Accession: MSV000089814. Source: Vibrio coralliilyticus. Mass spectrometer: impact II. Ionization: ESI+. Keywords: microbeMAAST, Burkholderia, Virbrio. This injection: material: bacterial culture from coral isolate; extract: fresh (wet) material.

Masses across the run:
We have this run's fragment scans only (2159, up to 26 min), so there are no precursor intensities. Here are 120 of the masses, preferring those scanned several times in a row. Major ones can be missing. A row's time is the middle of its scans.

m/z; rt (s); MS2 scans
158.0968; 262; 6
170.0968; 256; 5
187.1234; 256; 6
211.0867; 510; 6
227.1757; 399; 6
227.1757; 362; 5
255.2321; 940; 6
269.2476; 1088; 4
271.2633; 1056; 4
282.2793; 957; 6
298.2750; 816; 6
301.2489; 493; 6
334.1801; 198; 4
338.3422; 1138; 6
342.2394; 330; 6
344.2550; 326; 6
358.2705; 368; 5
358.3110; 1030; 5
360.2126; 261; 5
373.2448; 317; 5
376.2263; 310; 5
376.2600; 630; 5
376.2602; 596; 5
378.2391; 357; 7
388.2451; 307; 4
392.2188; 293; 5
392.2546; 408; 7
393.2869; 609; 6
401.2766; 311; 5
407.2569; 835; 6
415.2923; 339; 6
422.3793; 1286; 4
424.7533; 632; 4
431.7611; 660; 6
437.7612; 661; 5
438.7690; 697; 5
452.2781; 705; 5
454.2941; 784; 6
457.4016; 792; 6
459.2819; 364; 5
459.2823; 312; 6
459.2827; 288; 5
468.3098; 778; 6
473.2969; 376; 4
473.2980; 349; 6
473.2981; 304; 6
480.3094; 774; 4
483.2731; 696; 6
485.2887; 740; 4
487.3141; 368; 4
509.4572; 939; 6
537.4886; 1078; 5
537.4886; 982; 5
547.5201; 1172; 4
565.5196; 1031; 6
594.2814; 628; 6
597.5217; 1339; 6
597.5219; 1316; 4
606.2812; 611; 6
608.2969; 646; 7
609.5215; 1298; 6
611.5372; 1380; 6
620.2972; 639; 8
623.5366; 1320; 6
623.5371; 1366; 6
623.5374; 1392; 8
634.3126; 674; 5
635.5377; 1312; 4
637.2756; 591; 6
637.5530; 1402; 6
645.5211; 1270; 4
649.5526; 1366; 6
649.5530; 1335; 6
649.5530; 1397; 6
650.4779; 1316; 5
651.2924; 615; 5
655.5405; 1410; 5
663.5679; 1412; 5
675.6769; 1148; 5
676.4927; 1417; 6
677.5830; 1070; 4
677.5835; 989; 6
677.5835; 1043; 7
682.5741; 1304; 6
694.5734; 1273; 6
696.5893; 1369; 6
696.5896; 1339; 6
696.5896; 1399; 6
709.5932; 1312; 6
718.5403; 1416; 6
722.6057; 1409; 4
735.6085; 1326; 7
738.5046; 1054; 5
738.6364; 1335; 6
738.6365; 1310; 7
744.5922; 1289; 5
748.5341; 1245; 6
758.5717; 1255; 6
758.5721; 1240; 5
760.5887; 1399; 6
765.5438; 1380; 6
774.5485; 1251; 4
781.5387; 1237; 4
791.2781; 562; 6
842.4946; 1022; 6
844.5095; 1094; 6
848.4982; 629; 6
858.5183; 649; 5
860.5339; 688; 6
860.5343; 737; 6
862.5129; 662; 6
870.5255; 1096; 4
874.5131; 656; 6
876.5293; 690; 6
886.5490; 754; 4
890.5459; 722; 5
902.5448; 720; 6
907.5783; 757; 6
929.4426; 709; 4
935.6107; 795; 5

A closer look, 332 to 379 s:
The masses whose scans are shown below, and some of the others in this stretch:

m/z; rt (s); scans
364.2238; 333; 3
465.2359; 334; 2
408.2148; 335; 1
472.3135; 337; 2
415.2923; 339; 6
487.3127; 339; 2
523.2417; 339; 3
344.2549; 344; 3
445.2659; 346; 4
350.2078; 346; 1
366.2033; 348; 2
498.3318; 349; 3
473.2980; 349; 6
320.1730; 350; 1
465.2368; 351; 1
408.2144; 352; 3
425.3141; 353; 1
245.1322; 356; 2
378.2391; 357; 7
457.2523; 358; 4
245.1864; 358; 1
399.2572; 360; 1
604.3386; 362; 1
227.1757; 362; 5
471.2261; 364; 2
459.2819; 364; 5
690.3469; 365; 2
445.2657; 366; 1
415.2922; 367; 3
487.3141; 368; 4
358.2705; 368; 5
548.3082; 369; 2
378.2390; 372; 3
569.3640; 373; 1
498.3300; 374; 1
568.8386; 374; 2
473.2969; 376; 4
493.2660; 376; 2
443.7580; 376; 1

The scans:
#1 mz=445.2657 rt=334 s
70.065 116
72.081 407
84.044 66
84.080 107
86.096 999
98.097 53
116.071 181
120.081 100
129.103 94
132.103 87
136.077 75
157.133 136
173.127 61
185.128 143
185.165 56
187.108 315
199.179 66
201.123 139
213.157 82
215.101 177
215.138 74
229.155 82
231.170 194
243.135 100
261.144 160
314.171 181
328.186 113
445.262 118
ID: Fragment formulas: 231.170 C11H23N2O3+, 187.108 C8H15N2O3+, 86.096 C5H12N+, 72.081 C4H10N+. Likely formula C20H36N4O7 ([M+H]+, ion C20H37N4O7+). Estimated probability 0.96.

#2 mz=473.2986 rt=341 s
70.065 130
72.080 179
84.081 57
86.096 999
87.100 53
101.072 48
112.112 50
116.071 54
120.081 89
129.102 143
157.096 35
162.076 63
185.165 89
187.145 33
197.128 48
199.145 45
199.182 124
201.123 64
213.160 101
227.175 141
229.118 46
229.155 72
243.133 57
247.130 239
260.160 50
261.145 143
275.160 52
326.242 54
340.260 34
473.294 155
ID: Assigned product ions: 261.145 C11H21N2O5+, 247.130 C10H19N2O5+, 86.096 C5H12N+, 72.080 C4H10N+. Likely formula C22H40N4O7 ([M+H]+, ion C22H41N4O7+). Estimated probability 0.95.

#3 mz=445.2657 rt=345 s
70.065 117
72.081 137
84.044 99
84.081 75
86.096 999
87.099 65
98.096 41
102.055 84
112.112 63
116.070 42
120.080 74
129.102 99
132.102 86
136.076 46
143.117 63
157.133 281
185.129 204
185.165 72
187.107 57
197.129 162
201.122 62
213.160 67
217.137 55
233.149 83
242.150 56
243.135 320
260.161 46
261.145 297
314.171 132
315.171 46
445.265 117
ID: Fragment formulas: 261.145 C11H21N2O5+, 243.135 C11H19N2O4+, 157.133 C8H17N2O+, 86.096 C5H12N+. Likely formula C20H36N4O7 ([M+H]+, ion C20H37N4O7+). Estimated probability 0.98. Class: Polypeptides.

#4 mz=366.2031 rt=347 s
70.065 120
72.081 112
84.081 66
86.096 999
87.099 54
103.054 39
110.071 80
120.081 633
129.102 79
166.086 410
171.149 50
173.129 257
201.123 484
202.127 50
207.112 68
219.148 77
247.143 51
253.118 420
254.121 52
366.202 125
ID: Peaks explained: 253.118 C12H17N2O4+, 201.123 C9H17N2O3+, 173.129 C8H17N2O2+, 166.086 C9H12NO2+, 120.081 C8H10N+, 86.096 C5H12N+. Likely formula C18H27N3O5 ([M+H]+, ion C18H28N3O5+). Estimated probability 0.97. Class: Polypeptides.
Ranked candidates for C18H27N3O5 [M+H]+: Ile-Ser-Phe, CCC(C)C(N)C(=O)NC(CO)C(=O)NC(Cc1ccccc1)C(=O)O, p=0.50; Leu-Ser-Phe, CC(C)CC(N)C(=O)NC(CO)C(=O)NC(Cc1ccccc1)C(=O)O, p=0.12; other, p=0.38

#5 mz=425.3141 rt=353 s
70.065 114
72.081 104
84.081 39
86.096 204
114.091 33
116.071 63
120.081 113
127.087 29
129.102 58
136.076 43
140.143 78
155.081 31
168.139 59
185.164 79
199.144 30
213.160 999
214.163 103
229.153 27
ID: Assigned ions: 213.160 C11H21N2O2+, 120.081 C8H10N+, 86.096 C5H12N+, 70.065 C4H8N+. The ion is C22H41N4O4+. Estimated probability 0.99.

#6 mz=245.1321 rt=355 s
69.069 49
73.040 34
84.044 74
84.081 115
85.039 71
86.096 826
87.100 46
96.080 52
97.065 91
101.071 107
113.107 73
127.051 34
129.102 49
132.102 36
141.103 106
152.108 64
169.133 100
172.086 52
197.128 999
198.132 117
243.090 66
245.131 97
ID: Fragment formulas: 197.128 C10H17N2O2+, 169.133 C9H17N2O+, 101.071 C4H9N2O+, 97.065 C6H9O+, 86.096 C5H12N+, 84.081 C5H10N+. Likely formula C11H20N2O2S ([M+H]+, ion C11H21N2O2S+). Estimated probability 0.96. Class: Carboximidic acids and derivatives.
Ranked candidates for C11H20N2O2S [M+H]+: 3-butan-2-yl-6-(2-methylsulfanylethyl)piperazine-2,5-dione, CCC(C)C1NC(=O)C(CCSC)NC1=O (in silico), p=0.06; cyclo(L-leucyl-methionyl), CSCCC1NC(=O)C(CC(C)C)NC1=O, p=0.06; other, p=0.88

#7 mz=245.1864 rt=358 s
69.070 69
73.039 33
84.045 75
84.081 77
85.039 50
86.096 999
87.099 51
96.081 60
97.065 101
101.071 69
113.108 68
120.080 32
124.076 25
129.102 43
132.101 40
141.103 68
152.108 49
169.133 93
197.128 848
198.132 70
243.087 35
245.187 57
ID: Fragment formulas: 197.128 C10H17N2O2+, 169.133 C9H17N2O+, 97.065 C6H9O+, 86.096 C5H12N+, 84.081 C5H10N+, 84.045 C4H6NO+. Likely formula C12H24N2O3 ([M+H]+, ion C12H25N2O3+). Estimated probability 0.92. Class: Carboxylic acids and derivatives.

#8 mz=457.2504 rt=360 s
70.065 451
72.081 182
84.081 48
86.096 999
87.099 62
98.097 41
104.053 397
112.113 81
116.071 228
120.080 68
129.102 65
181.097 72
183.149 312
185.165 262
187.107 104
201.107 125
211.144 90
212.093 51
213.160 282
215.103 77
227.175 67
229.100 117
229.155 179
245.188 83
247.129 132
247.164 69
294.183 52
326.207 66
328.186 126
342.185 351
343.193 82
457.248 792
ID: Peaks explained: 342.185 C16H28N3O3S+, 213.160 C11H21N2O2+, 183.149 C10H19N2O+, 104.053 C4H10NS+, 86.096 C5H12N+, 70.065 C4H8N+. Likely formula C21H36N4O5S ([M+H]+, ion C21H37N4O5S+). Estimated probability 0.77.

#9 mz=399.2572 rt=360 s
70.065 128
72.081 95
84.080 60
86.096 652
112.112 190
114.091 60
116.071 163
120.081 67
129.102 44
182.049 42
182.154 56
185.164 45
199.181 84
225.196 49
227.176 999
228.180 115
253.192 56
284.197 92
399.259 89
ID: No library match. No formula scored well. Low-mass fragments fit 116.071 C5H10NO2+, 112.112 C7H14N+, 86.096 C5H12N+, 72.081 C4H10N+, 70.065 C4H8N+.

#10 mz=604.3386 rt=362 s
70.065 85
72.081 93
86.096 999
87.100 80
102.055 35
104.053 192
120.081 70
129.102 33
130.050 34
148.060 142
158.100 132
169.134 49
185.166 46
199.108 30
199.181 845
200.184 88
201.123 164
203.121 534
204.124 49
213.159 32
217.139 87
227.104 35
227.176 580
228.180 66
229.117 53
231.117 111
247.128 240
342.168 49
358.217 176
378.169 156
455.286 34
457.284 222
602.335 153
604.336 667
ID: Fragment formulas: 199.181 C11H23N2O+, 86.096 C5H12N+. Likely formula C27H49N5O8S ([M+H]+, ion C27H50N5O8S+). Estimated probability 0.99. Class: Carboxylic acids and derivatives.

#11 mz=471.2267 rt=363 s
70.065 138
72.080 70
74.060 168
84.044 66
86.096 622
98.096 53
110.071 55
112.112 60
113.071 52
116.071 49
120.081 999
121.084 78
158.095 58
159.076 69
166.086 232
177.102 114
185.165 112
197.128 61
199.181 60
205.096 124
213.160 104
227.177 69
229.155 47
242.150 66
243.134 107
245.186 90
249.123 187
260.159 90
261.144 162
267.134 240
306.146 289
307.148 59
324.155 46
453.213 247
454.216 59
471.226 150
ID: Fragment formulas: 453.213 C24H29N4O5+, 306.146 C15H20N3O4+, 120.081 C8H10N+, 86.096 C5H12N+. Likely formula C24H30N4O6 ([M+H]+, ion C24H31N4O6+). Estimated probability 0.85.
Ranked candidates for C24H30N4O6 [M+H]+: CC(O)C(NC(=O)CNC(=O)C(N)Cc1ccccc1)C(=O)NC(Cc1ccccc1)C(=O)O (in silico), p=0.17; other, p=0.83

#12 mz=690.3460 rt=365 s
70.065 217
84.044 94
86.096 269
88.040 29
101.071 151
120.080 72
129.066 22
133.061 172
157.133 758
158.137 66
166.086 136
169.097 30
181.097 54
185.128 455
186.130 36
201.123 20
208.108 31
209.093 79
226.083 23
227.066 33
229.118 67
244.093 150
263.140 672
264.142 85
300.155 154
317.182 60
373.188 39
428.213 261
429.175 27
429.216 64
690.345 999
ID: Assigned ions: 263.140 C14H19N2O3+, 157.133 C8H17N2O+. Likely formula C32H47N7O10 ([M+H]+, ion C32H48N7O10+). Estimated probability 0.99. Class: Peptidomimetics.
Ranked candidates for C32H47N7O10 [M+H]+: CC(C)CC(NC(=O)C(C)N)C(=O)NC(CC(=O)O)C(=O)NC(CCC(N)=O)C(=O)N1CCCC1C(=O)NC(Cc1ccccc1)C(=O)O (in silico), p=0.17; other, p=0.83

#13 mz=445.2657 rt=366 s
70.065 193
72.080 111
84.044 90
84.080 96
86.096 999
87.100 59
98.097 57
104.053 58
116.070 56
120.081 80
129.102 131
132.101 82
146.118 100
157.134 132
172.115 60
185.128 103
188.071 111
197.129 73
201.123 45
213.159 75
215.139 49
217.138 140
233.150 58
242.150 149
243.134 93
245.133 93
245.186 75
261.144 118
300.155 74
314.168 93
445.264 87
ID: Fragments: 242.150 C11H20N3O3+, 157.134 C8H17N2O+, 86.096 C5H12N+, 70.065 C4H8N+. Likely formula C20H36N4O7 ([M+H]+, ion C20H37N4O7+). Estimated probability 0.78.

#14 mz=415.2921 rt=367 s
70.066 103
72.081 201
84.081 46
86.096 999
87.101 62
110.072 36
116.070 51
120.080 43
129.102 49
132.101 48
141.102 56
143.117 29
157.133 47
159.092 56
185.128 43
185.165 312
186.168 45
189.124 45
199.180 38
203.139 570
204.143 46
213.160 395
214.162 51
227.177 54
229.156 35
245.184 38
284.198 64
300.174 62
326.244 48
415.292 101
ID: Likely formula C20H38N4O5 ([M+H]+, ion C20H39N4O5+). Estimated probability 0.98.

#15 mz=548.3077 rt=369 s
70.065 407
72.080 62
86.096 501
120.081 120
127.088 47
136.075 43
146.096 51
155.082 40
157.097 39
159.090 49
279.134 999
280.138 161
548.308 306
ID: Fragments: 279.134 C14H19N2O4+, 86.096 C5H12N+. The ion is C27H42N5O7+. Estimated probability 0.98. Class: Polypeptides.

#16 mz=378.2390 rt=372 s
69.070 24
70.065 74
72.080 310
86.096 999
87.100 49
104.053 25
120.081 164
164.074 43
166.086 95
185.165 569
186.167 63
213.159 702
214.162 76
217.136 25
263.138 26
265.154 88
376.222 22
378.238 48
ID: Fragment formulas: 213.159 C11H21N2O2+, 185.165 C10H21N2O+, 86.096 C5H12N+. Likely formula C20H31N3O4 ([M+H]+, ion C20H32N3O4+). Estimated probability 0.98. Class: Polypeptides.
Ranked candidates for C20H31N3O4 [M+H]+: Ile-Val-Phe, CCC(C)C(N)C(=O)NC(C(=O)NC(Cc1ccccc1)C(=O)O)C(C)C, p=0.44; Leu-Val-Phe, CC(C)CC(N)C(=O)NC(C(=O)NC(Cc1ccccc1)C(=O)O)C(C)C, p=0.04; Val-Ile-Phe, CCC(C)C(NC(=O)C(N)C(C)C)C(=O)NC(Cc1ccccc1)C(=O)O, p=0.03; other, p=0.49

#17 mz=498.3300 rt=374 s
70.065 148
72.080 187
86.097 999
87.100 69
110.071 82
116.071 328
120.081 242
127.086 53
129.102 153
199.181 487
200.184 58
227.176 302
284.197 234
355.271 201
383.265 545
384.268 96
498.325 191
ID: Fragments: 383.265 C19H35N4O4+, 227.176 C12H23N2O2+, 199.181 C11H23N2O+, 120.081 C8H10N+, 116.071 C5H10NO2+, 86.097 C5H12N+. Best ion formula, uncertain: C24H44N5O6+. Estimated probability 0.56.

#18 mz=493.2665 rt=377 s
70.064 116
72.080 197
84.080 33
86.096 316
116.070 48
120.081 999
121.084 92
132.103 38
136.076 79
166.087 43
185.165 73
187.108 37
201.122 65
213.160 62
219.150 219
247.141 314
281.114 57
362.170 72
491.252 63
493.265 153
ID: Assigned product ions: 219.150 C13H19N2O+, 120.081 C8H10N+, 86.096 C5H12N+, 72.080 C4H10N+. [M+H]+ of C24H36N4O7; a weak lead is Asp-Leu-Phe-Val, CC(C)CC(NC(=O)C(N)CC(=O)O)C(=O)NC(Cc1ccccc1)C(=O)NC(C(=O)O)C(C)C or something close to it. Estimated probability 0.52.

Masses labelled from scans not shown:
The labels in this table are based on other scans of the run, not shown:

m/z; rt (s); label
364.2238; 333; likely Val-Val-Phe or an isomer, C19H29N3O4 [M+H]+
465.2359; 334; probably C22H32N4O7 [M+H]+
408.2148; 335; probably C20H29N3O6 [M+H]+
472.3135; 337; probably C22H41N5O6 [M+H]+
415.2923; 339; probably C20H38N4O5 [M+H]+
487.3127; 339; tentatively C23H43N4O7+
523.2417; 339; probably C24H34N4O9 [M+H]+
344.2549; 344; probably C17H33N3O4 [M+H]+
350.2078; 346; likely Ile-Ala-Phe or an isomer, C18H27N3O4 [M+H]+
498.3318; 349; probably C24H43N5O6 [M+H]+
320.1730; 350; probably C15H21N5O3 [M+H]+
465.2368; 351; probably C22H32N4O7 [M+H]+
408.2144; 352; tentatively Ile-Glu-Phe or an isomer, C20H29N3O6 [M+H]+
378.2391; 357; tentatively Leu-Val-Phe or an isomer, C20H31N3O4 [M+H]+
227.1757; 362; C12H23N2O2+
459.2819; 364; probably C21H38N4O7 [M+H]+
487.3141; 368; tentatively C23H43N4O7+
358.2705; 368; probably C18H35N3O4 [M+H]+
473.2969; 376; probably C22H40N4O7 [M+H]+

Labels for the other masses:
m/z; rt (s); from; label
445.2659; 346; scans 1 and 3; probably C20H36N4O7 [M+H]+
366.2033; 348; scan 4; probably C18H27N3O5 [M+H]+
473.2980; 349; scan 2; probably C22H40N4O7 [M+H]+
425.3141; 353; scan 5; C22H41N4O4+
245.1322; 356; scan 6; probably C11H20N2O2S [M+H]+
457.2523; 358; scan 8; probably C21H36N4O5S [M+H]+
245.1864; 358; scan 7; probably C12H24N2O3 [M+H]+
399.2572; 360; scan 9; unlabelled
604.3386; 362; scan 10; probably C27H49N5O8S [M+H]+
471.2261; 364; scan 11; probably C24H30N4O6 [M+H]+
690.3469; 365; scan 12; probably C32H47N7O10 [M+H]+
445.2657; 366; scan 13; probably C20H36N4O7 [M+H]+
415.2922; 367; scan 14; probably C20H38N4O5 [M+H]+
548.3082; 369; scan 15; C27H42N5O7+
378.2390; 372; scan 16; probably C20H31N3O4 [M+H]+
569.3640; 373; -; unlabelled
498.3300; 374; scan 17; tentatively C24H44N5O6+
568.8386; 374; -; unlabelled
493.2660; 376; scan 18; tentatively Asp-Leu-Phe-Val or an isomer, C24H36N4O7 [M+H]+
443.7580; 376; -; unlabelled